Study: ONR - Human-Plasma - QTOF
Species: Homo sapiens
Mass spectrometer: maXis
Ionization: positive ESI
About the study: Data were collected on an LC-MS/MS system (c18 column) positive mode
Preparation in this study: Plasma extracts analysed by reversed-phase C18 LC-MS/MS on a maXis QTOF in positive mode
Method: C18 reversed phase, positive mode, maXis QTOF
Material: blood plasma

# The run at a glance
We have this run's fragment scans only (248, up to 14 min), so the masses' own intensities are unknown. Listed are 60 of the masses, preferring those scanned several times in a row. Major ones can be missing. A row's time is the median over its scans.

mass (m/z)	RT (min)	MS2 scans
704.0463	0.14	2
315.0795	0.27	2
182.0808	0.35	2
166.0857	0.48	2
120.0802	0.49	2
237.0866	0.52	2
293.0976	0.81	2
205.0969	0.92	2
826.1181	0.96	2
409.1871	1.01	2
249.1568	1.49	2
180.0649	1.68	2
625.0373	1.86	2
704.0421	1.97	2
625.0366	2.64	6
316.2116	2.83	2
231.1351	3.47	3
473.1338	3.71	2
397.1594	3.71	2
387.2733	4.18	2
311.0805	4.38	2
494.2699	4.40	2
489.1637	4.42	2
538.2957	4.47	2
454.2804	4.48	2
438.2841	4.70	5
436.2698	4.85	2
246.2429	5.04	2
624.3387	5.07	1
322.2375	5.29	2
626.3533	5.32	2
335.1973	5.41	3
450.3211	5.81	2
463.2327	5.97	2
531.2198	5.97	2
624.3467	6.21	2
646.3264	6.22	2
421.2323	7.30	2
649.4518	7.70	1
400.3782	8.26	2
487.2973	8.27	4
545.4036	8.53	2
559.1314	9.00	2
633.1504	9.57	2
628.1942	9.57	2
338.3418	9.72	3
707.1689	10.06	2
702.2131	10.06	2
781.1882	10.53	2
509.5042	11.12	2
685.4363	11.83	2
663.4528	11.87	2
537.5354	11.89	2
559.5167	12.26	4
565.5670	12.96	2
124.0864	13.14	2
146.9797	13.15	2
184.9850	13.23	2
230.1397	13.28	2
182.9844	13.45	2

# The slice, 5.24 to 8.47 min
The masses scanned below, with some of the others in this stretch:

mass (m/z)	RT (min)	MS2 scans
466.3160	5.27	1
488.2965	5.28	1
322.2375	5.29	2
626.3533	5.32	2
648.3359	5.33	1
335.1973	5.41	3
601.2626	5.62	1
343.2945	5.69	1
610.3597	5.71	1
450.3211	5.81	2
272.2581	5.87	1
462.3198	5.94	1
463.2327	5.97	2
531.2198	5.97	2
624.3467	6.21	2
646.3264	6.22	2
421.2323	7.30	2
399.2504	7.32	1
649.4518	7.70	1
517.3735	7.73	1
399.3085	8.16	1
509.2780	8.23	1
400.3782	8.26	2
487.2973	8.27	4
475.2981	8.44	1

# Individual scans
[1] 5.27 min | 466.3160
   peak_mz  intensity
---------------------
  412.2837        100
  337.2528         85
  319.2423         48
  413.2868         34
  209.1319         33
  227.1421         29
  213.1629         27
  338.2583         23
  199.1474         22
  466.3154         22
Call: Level 3: C26H43NO6 | [M+H]+ | glycocholic acid or isomer | CC(CCC(O)=NCC(=O)O)C1CCC2C3C(O)CC4CC(O)CCC4(C)C3CC(O)C12C Could also be glycohyocholic acid (CC(CCC(=O)NCC(=O)O)C1CCC2C3C(O)C(O)C4CC(O)CCC4(C)C3CCC12C).
Assigned peaks: 466.3154 C26H44NO6+ precursor; 412.2837 C26H38NO3+ loss of 3 H2O; 337.2528 C24H33O+; 319.2423 C24H31+; 227.1421 C16H19O+; 213.1629 C16H21+; 209.1319 C16H17+; 199.1474 C15H19+

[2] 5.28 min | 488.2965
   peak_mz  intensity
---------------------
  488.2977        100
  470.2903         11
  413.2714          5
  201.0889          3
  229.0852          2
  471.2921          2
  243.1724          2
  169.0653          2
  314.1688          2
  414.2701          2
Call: Elutes with scan 1, and together they fit one molecule, C26H43NO6, as [M+H]+ there and [M+Na]+ here. So this ion is probably C26H43NNaO6+.
Assigned peaks: 488.2977 C26H43NNaO6+ precursor; 229.0852 C14H13O3+; 201.0889 C11H14NaO2+; 169.0653 C12H9O+

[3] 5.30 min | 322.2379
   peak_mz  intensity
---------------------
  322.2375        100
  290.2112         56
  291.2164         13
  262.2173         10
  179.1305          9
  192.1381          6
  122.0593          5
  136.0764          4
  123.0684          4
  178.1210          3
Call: [M+H]+ of C19H31NO3; a weak lead is methyl 12-(5-hydroxy-6-methyl-2-pyridinyl)dodecanoate, COC(=O)CCCCCCCCCCCc1ccc(O)c(C)n1 or something close to it. (p = 0.50).
Assigned peaks: 322.2375 C19H32NO3+ precursor; 290.2112 C18H28NO2+ loss of CH4O; 262.2173 C17H28NO+ loss of C2H4O2; 192.1381 C12H18NO+; 179.1305 C11H17NO+•; 178.1210 C11H16NO+; 122.0593 C7H8NO+
Structure candidates for C19H31NO3 [M+H]+, most likely first: methyl 12-(5-hydroxy-6-methyl-2-pyridinyl)dodecanoate, COC(=O)CCCCCCCCCCCc1ccc(O)c(C)n1, p=27%; other, p=73%

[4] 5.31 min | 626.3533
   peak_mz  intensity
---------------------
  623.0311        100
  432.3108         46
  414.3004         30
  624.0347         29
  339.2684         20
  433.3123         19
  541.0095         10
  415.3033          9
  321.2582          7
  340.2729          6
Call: Likely formula C32H51NO11 ([M+H]+, ion C32H52NO11+). Much of the strong signal is not assigned to this ion.

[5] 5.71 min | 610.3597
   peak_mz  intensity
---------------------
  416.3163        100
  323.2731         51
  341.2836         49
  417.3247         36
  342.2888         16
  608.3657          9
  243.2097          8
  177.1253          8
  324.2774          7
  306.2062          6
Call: [M+H]+ of C32H51NO10; a weak lead is CC(CCC(=O)NCC(=O)O)C1CCC2C3CCC4CC(OC5OC(C(=O)O)C(O)C(O)C5O)CCC4(C)C3CCC12C or something close to it. (p = 0.59).
Assigned peaks: 417.3247 C26H43NO3+•; 416.3163 C26H42NO3+; 341.2836 C24H37O+; 323.2731 C24H35+; 306.2062 C18H28NO3+; 243.2097 C18H27+

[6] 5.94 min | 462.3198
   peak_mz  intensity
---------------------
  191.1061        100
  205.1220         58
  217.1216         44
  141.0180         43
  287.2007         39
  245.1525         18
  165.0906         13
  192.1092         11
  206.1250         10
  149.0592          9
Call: No annotation.

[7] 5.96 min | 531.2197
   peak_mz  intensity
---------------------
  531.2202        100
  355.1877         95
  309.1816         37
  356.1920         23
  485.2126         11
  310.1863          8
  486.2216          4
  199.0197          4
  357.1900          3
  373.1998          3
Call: Likely formula C26H36O10 ([M+Na]+, ion C26H36NaO10+). (p = 0.90).
Assigned peaks: 531.2202 C26H36NaO10+ precursor; 485.2126 C25H34NaO8+ loss of CH2O2; 355.1877 C20H28NaO4+; 309.1816 C19H26NaO2+

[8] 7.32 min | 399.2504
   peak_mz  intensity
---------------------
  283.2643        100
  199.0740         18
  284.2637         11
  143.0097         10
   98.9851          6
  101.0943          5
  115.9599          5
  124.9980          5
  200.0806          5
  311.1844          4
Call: Best ion formula, uncertain: C18H40O7P+. Much of the strong signal is not assigned to this ion.

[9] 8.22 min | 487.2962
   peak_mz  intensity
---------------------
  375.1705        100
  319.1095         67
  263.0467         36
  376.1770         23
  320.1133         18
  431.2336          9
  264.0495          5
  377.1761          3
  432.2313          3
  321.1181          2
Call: Tentatively CC(C)(C)c1cc2c(c(C(C)(C)C)c1)OP(=O)(O)Oc1c(cc(C(C)(C)C)cc1C(C)(C)C)C2 (C29H43O4P, [M+H]+). (p = 0.53). Likely class: Organic phosphoric acids and derivatives.
Assigned peaks: 431.2336 C25H36O4P+ loss of C4H8; 376.1770 C21H29O4P+•; 375.1705 C21H28O4P+; 319.1095 C17H20O4P+
Structure candidates for C29H43O4P [M+H]+, most likely first: CC(C)(C)c1cc2c(c(C(C)(C)C)c1)OP(=O)(O)Oc1c(cc(C(C)(C)C)cc1C(C)(C)C)C2, p=53%; CC(C)(C)c1ccc2c(C(C)(C)C)c1Cc1c(C(C)(C)C)ccc(c1C(C)(C)C)OP(=O)(O)O2, p=4%; COP1(=O)Oc2c(cc(C(C)(C)C)cc2C(C)(C)C)-c2cc(C(C)(C)C)cc(C(C)(C)C)c2O1, p=4%; CC(C)(C)c1cc2c(c(C(C)(C)C)c1)Cc1c(cc(C(C)(C)C)cc1C(C)(C)C)OP(=O)(O)O2, p=4%; other, p=35%

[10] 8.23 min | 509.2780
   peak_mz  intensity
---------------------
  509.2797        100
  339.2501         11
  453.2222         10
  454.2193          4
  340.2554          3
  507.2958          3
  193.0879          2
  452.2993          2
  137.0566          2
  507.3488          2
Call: Comes out with scan 9, and together they fit one molecule, C29H43O4P, as [M+H]+ there and [M+Na]+ here. That would make the ion C29H43NaO4P+.

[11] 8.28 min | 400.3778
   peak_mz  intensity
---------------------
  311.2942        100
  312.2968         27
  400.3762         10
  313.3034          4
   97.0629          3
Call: [M]+ of C24H50NO3; a weak lead is 2-hydroxyethyl-dimethyl-(2-octadecanoyloxyethyl)azanium, CCCCCCCCCCCCCCCCCC(=O)OCC[N+](C)(C)CCO or something close to it. (p = 0.59).
Assigned peaks: 400.3762 C24H50NO3+ precursor; 311.2942 C20H39O2+ loss of C4H11NO

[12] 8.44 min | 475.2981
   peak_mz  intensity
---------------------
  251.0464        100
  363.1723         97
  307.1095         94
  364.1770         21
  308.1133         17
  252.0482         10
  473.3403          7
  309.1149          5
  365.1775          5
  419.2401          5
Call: Likely formula C28H43O4P ([M+H]+, ion C28H44O4P+). (p = 0.90).
Assigned peaks: 363.1723 C20H28O4P+; 307.1095 C16H20O4P+; 251.0464 C12H12O4P+

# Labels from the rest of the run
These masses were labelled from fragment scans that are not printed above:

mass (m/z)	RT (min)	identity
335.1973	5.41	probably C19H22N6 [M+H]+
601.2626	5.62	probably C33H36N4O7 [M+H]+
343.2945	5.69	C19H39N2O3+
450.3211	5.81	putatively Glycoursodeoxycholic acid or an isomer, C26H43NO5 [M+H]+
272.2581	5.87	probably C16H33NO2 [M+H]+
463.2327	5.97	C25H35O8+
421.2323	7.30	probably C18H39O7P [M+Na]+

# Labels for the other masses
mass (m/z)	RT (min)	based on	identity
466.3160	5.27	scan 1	tentatively glycocholic acid or an isomer, C26H43NO6 [M+H]+
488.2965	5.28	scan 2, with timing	probably [M+Na]+ of the molecule that gives 466.3160 (tentatively glycocholic acid or an isomer)
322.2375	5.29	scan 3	tentatively methyl 12-(5-hydroxy-6-methyl-2-pyridinyl)dodecanoate or an isomer, C19H31NO3 [M+H]+
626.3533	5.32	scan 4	probably C32H51NO11 [M+H]+ (the spectrum may be mixed)
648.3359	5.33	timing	probably [M+Na]+ of the molecule that gives 626.3533 (C32H51NO11)
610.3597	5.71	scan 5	tentatively CC(CCC(=O)NCC(=O)O)C1CCC2C3CCC4CC(OC5OC(C(=O)O)C(O)C(O)C5O)CCC4(C)C3CCC12C or an isomer, C32H51NO10 [M+H]+
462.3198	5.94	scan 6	not assigned
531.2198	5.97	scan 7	probably C26H36O10 [M+Na]+
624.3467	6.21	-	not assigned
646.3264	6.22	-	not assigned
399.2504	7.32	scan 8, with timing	probably [M+H]+ of the molecule that gives 421.2323 (C18H39O7P)
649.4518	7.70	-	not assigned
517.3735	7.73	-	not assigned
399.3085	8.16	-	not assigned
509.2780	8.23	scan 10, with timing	probably [M+Na]+ of the molecule that gives 487.2973 (C29H43O4P), usually a lab contaminant
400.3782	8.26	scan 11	tentatively 2-hydroxyethyl-dimethyl-(2-octadecanoyloxyethyl)azanium or an isomer, C24H50NO3 [M]+, usually a lab contaminant
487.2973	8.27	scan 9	tentatively CC(C)(C)c1cc2c(c(C(C)(C)C)c1)OP(=O)(O)Oc1c(cc(C(C)(C)C)cc1C(C)(C)C)C2, C29H43O4P [M+H]+, usually a lab contaminant
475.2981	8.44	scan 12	probably C28H43O4P [M+H]+

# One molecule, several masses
- At 5.27 min, 2 masses probably come from one molecule, tentatively glycocholic acid or an isomer (C26H43NO6): 466.3160 [M+H]+ and 488.2965 [M+Na]+.
- At 5.32 min, 2 masses probably come from one molecule, C32H51NO11: 626.3533 [M+H]+ and 648.3359 [M+Na]+.
- At 7.30 min, 2 masses probably come from one molecule, C18H39O7P: 421.2323 [M+Na]+ and 399.2504 [M+H]+.
- At 8.27 min, 2 masses probably come from one molecule, tentatively CC(C)(C)c1cc2c(c(C(C)(C)C)c1)OP(=O)(O)Oc1c(cc(C(C)(C)C)cc1C(C)(C)C)C2 (C29H43O4P), usually a lab contaminant: 487.2973 [M+H]+ and 509.2780 [M+Na]+.